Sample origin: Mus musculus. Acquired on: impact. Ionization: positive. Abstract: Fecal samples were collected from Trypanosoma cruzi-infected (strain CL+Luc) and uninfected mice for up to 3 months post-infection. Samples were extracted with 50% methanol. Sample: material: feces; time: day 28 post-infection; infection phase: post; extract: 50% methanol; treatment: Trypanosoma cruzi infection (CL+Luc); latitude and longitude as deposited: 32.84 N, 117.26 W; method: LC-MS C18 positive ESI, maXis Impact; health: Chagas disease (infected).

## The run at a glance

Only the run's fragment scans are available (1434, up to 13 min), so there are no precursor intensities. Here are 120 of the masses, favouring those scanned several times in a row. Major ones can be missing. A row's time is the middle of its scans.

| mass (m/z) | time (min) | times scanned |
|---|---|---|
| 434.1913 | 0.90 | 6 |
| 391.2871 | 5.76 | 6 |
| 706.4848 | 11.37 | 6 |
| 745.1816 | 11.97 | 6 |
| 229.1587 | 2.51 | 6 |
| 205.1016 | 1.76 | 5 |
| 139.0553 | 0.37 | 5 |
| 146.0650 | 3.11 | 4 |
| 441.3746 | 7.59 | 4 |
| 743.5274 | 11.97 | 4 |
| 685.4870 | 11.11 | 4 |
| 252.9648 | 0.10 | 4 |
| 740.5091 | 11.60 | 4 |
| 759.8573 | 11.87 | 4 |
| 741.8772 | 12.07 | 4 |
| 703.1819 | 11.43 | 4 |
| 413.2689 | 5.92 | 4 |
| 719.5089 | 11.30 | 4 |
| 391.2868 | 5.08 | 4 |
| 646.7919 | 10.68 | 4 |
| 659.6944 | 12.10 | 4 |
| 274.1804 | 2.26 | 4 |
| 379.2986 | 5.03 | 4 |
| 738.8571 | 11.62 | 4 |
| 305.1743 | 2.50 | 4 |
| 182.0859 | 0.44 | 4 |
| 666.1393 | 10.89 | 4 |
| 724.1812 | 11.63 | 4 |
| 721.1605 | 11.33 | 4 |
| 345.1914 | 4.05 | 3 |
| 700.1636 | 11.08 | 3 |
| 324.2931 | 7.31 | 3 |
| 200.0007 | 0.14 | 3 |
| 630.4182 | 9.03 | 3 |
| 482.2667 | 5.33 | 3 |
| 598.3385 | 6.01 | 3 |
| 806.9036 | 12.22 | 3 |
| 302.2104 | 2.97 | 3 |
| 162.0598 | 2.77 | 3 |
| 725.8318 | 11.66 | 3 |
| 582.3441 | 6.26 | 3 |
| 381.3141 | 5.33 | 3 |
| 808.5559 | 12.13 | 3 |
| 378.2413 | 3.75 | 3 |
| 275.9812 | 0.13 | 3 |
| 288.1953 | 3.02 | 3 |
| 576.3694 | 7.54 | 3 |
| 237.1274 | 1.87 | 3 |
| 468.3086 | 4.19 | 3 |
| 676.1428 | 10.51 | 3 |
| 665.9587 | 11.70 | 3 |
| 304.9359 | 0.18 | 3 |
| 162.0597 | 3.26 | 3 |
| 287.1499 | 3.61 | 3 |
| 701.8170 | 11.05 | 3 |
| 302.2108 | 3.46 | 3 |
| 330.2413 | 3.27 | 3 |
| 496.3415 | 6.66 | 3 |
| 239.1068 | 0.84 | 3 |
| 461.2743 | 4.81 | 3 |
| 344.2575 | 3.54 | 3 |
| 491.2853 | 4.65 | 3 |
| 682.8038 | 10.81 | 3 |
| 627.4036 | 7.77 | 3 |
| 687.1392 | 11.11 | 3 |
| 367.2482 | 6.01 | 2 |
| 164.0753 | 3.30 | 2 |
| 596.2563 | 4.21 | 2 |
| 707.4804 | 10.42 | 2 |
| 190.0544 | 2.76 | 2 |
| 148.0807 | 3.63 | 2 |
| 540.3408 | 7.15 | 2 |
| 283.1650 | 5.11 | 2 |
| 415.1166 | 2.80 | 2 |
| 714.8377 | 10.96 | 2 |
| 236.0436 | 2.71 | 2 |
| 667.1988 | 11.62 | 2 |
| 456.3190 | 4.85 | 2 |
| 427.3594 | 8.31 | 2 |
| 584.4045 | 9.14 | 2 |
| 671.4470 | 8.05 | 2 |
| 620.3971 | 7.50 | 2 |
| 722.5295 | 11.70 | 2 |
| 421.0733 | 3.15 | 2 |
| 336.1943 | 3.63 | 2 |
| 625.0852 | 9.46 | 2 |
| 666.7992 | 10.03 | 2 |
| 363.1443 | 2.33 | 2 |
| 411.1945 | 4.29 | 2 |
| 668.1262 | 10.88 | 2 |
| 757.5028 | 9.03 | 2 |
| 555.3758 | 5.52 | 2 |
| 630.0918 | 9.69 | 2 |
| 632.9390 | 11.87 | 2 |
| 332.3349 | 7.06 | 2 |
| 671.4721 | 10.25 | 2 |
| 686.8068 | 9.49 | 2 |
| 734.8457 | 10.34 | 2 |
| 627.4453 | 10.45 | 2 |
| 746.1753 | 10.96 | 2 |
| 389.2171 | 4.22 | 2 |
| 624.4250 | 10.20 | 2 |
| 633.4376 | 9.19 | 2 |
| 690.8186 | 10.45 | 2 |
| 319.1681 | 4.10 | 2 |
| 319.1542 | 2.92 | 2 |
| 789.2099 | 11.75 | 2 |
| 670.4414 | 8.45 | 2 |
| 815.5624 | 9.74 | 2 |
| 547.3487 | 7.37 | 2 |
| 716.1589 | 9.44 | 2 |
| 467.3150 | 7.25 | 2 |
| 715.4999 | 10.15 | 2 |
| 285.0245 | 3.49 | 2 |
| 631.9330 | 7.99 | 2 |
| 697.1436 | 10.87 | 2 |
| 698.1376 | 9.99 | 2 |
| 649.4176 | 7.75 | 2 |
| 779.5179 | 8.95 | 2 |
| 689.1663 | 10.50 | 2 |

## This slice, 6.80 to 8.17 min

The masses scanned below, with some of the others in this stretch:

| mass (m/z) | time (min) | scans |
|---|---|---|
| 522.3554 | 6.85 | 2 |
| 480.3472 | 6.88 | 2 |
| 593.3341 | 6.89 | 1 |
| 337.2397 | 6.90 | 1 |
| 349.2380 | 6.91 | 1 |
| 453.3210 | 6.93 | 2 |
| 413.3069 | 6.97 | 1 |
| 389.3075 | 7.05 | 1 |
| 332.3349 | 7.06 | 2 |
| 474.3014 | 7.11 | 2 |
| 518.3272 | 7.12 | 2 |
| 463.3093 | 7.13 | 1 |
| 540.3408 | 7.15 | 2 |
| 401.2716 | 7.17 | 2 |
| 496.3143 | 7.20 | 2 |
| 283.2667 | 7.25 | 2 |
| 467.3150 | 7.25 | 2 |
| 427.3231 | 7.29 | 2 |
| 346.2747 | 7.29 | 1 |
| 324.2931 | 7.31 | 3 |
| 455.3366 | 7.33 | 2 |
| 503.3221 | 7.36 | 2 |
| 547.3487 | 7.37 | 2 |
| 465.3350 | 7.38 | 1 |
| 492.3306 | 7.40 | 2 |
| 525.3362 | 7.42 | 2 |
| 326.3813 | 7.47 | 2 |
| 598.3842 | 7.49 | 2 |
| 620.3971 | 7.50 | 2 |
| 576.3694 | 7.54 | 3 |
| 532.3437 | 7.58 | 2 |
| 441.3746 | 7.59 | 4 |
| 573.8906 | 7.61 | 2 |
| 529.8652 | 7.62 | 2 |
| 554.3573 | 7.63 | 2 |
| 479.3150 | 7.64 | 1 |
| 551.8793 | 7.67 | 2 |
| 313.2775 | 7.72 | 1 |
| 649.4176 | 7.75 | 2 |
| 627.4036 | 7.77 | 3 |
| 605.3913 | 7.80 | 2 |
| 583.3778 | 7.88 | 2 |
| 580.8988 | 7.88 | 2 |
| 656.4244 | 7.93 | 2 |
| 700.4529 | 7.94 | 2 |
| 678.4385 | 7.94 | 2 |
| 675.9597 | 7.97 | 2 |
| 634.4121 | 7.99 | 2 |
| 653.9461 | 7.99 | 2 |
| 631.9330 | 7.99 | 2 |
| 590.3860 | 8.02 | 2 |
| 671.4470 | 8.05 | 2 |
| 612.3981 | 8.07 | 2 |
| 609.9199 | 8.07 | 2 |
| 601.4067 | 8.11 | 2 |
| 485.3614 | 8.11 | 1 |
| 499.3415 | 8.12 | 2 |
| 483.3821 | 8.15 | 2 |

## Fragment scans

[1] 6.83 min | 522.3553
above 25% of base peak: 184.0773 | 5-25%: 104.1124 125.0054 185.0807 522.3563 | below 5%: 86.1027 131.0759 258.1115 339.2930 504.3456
Lipid LPC 18:1 (C26H52NO7P, [M+H]+), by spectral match. Double-bond position and branching are not determined.
Assigned peaks:
m/z 184.0773 C12H10NO+
m/z 339.2930 C21H39O3+

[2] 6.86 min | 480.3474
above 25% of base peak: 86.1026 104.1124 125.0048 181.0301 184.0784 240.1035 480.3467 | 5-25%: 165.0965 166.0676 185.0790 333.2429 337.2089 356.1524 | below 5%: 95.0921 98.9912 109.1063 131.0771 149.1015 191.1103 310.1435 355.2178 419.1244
Composition C24H51NO6P+; not identified further. This scan alone may not settle the call. Much of the strong signal is not assigned to this ion.

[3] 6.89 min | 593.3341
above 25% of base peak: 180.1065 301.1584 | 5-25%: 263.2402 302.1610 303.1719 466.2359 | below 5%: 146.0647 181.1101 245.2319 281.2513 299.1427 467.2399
Ion C33H45N4O6+, likely [M+H]+ of C33H44N4O6; structure open. (p = 0.97).
Structure candidates for C33H44N4O6 [M+H]+, most likely first:
Urobilinogen, CCC1=C(C)C(Cc2[nH]c(Cc3[nH]c(CC4NC(=O)C(C)=C4CC)c(C)c3CCC(=O)O)c(CCC(=O)O)c2C)NC1=O (0.45)
other (0.55)
Assigned peaks:
m/z 263.2402 C18H31O+
m/z 303.1719 C17H23N2O3+
m/z 466.2359 C26H32N3O5+

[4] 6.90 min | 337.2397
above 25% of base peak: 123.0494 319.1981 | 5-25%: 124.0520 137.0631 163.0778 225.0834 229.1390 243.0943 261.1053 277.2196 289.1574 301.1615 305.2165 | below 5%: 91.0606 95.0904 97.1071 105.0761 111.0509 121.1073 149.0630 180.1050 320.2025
Ion formula probably C20H33O4+. Much of the strong signal is not assigned to this ion.

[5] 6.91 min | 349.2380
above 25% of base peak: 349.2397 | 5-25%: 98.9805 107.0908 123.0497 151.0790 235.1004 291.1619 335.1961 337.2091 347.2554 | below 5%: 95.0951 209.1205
Ion formula probably C21H33O4+. This scan alone may not settle the call.

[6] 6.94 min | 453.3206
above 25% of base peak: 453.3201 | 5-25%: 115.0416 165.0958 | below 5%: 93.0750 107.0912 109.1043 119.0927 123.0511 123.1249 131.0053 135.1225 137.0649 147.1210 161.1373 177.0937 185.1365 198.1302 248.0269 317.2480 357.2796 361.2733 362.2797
Composition C24H46NaO6+; not identified further. This scan alone may not settle the call.

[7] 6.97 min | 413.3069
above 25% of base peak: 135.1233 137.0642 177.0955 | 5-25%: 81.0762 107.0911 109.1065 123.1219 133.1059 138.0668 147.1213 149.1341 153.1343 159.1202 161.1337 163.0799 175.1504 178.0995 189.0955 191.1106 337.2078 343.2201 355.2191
By mass alone: 161.1337 C12H17+, 149.1341 C11H17+.

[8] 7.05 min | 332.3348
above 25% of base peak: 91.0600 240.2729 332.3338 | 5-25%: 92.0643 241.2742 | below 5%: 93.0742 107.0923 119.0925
Composition C23H42N+; not identified further. This scan alone may not settle the call. Much of the strong signal is not assigned to this ion.

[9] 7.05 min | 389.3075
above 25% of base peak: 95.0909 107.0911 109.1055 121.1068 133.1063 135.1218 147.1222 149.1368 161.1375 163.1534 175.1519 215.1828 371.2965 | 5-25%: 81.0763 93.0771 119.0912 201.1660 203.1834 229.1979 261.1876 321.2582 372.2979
Likely Methyl Deoxycholate, COC(=O)CCC(C)C1CCC2C3CCC4CC(O)CCC4(C)C3CC(O)C12C or a close isomer (C25H42O4, [M+H-H2O]+). Much of the strong signal is not assigned to this ion.

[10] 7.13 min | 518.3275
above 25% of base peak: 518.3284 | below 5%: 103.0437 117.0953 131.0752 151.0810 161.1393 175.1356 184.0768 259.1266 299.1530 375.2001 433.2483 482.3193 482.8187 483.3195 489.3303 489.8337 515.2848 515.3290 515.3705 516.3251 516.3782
Ion formula probably C26H49NO7P+. This scan alone may not settle the call.

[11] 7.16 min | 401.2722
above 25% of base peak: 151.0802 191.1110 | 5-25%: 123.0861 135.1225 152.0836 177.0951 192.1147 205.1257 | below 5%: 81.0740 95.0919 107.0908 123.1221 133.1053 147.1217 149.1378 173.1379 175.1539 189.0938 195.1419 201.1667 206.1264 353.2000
Ion formula probably C23H38NaO4+. Another ion of the same compound would help confirm this. Much of the strong signal is not assigned to this ion.

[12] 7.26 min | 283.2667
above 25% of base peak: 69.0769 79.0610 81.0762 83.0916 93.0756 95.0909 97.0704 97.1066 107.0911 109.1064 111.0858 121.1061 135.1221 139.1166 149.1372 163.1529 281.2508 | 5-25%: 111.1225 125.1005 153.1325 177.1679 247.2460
Ion formula probably C18H35O2+. This scan alone may not settle the call. Much of the strong signal is not assigned to this ion.

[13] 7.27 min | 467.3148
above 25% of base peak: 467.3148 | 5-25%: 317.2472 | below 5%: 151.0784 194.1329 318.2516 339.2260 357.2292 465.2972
Ion formula probably C28H44NaO4+. This scan alone may not settle the call. (p = 0.81)

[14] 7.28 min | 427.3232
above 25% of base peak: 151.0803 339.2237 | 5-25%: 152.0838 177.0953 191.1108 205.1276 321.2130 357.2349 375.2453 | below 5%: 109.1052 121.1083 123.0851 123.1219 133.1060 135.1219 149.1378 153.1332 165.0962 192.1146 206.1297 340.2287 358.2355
Ion C28H43O3+, likely [M+H]+ of C28H42O3; structure open. Much of the strong signal is not assigned to this ion.

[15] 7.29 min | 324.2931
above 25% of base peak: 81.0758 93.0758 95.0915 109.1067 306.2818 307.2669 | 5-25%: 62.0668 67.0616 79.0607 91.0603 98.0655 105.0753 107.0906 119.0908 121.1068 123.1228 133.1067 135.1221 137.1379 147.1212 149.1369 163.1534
Ion formula probably C20H38NO2+. This scan alone may not settle the call. Much of the strong signal is not assigned to this ion.

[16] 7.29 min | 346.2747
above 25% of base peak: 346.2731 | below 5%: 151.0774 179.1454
Ion formula probably C22H36NO2+. This scan alone may not settle the call. (p = 0.70).
Assigned peaks:
m/z 151.0774 C9H11O2+
m/z 179.1454 C12H19O+
m/z 346.2731 precursor

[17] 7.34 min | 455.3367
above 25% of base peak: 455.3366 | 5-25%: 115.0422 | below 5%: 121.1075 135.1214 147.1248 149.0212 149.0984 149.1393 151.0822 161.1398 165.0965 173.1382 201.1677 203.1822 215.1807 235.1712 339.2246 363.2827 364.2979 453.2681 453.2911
Composition C24H48NaO6+; not identified further. This scan alone may not settle the call.

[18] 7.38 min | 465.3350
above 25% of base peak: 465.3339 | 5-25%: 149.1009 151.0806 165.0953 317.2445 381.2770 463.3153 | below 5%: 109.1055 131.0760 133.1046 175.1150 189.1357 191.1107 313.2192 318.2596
Ion formula probably C29H46NaO3+. Another ion of the same compound would help confirm this.

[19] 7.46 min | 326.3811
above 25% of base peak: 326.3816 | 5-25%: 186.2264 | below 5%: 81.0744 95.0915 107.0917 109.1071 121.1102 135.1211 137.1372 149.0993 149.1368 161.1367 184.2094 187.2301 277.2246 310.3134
Ion formula probably C22H48N+.

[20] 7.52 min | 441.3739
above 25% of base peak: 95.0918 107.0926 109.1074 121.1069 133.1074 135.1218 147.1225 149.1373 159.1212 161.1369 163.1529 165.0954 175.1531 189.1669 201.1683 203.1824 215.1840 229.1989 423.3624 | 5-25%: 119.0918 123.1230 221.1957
Composition C30H49O2+; not identified further. This scan alone may not settle the call. Much of the strong signal is not assigned to this ion.

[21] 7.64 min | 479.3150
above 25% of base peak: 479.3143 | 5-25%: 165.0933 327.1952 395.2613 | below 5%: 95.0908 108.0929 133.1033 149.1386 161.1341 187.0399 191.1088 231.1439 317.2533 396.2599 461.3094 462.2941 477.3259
Ion C29H44NaO4+, likely [M+Na]+ of C29H44O4; structure open. (p = 0.72).
Structure candidates for C29H44O4 [M+Na]+, most likely first:
CC(C)=CC(O)C(O)C(C)=CCCC(C)=CCCC1(C)CCc2c(C)c(O)c(C)c(C)c2O1 (in silico) (0.08)
CC(=CCCC(C)=CCCC1(C)CCc2c(C)c(O)c(C)c(C)c2O1)CCC=C(CO)CO (0.04)
other (0.88)
Assigned peaks:
m/z 133.1033 C10H13+
m/z 161.1341 C12H17+
m/z 165.0933 C10H13O2+
m/z 187.0399 C11H7O3+
m/z 191.1088 C12H15O2+
m/z 461.3094 C29H42NaO3+ (loss of H2O)
m/z 479.3143 precursor

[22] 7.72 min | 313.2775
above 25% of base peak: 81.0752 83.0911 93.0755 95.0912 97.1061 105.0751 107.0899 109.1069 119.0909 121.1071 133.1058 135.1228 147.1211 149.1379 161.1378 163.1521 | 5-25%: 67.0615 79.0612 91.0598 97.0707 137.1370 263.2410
Ion formula probably C19H37O3+. Much of the strong signal is not assigned to this ion.

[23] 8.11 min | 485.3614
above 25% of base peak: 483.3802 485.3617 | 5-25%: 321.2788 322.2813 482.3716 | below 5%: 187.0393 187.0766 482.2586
Ion formula probably C29H50NaO4+. Another ion of the same compound would help confirm this.

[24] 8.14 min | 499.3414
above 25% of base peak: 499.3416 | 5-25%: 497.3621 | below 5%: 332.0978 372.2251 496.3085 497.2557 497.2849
Ion formula probably C29H48NaO5+. This scan alone may not settle the call.

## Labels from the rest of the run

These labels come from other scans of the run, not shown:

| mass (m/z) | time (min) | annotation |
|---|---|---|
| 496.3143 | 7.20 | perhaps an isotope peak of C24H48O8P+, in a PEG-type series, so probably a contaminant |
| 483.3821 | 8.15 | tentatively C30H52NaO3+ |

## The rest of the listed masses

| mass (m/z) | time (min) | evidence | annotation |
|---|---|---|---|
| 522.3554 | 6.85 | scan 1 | putatively LPC 18:1, C26H52NO7P [M+H]+ |
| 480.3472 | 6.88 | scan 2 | probably C24H51NO6P+ (the spectrum may be mixed) |
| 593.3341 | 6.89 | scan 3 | probably C33H44N4O6 [M+H]+ |
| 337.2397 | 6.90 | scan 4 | tentatively C20H33O4+ (the spectrum may be mixed) |
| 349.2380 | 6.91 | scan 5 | tentatively C21H33O4+ |
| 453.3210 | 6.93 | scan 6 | probably C24H46NaO6+ |
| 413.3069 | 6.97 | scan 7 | unlabelled |
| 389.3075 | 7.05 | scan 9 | likely Methyl Deoxycholate or an isomer, C25H42O4 [M+H-H2O]+ (the spectrum may be mixed) |
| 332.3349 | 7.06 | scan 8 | probably C23H42N+ (the spectrum may be mixed) |
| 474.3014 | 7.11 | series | likely an ethoxylated polymer, in a series 44.026 Da apart in neutral mass |
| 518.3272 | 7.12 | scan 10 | tentatively C26H49NO7P+, in a PEG-type series, so probably a contaminant |
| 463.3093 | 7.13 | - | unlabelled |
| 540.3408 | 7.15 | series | likely an ethoxylated polymer, in a series 44.026 Da apart in neutral mass |
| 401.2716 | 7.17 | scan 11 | tentatively C23H38NaO4+ (the spectrum may be mixed) |
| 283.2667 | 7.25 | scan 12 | tentatively C18H35O2+ (the spectrum may be mixed) |
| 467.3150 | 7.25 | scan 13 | tentatively C28H44NaO4+ |
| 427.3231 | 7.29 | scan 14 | probably C28H42O3 [M+H]+ (the spectrum may be mixed) |
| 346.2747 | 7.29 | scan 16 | tentatively C22H36NO2+ |
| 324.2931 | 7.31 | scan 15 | tentatively C20H38NO2+ (the spectrum may be mixed) |
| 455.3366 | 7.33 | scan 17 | probably C24H48NaO6+ |
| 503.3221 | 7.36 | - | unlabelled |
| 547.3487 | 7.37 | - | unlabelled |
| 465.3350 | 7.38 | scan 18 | tentatively C29H46NaO3+ |
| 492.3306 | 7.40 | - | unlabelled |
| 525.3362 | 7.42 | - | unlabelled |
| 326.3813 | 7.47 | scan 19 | tentatively C22H48N+ |
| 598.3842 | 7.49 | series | likely an ethoxylated polymer, in a series 44.026 Da apart in neutral mass |
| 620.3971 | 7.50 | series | likely an ethoxylated polymer, in a series 44.026 Da apart in neutral mass |
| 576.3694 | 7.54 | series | likely an ethoxylated polymer, in a series 44.026 Da apart in neutral mass |
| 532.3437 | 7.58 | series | likely an ethoxylated polymer, in a series 44.026 Da apart in neutral mass |
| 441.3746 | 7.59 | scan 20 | probably C30H49O2+ (the spectrum may be mixed) |
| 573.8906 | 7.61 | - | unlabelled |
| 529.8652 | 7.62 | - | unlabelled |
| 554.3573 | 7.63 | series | likely an ethoxylated polymer, in a series 44.026 Da apart in neutral mass |
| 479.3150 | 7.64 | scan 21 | probably C29H44O4 [M+Na]+ |
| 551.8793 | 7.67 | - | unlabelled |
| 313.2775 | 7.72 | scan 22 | tentatively C19H37O3+ (the spectrum may be mixed) |
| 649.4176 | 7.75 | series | likely an ethoxylated polymer, in a series 44.026 Da apart in neutral mass |
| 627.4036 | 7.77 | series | likely an ethoxylated polymer, in a series 44.026 Da apart in neutral mass |
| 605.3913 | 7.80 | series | likely an ethoxylated polymer, in a series 44.026 Da apart in neutral mass |
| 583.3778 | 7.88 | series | likely an ethoxylated polymer, in a series 44.026 Da apart in neutral mass |
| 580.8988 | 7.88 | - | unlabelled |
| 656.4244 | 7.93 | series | likely an ethoxylated polymer, in a series 44.026 Da apart in neutral mass |
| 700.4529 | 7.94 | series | likely an ethoxylated polymer, in a series 44.026 Da apart in neutral mass |
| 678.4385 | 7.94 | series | likely an ethoxylated polymer, in a series 44.026 Da apart in neutral mass |
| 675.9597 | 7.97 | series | likely an ethoxylated polymer, in a series 44.026 Da apart in neutral mass |
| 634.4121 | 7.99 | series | likely an ethoxylated polymer, in a series 44.026 Da apart in neutral mass |
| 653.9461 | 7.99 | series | likely an ethoxylated polymer, in a series 44.026 Da apart in neutral mass |
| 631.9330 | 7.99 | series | likely an ethoxylated polymer, in a series 44.026 Da apart in neutral mass |
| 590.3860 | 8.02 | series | likely an ethoxylated polymer, in a series 44.026 Da apart in neutral mass |
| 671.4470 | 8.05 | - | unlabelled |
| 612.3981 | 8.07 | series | likely an ethoxylated polymer, in a series 44.026 Da apart in neutral mass |
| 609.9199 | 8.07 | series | likely an ethoxylated polymer, in a series 44.026 Da apart in neutral mass |
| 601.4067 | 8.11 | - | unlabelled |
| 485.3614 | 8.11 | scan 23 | tentatively C29H50NaO4+ |
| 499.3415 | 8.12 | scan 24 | tentatively C29H48NaO5+ |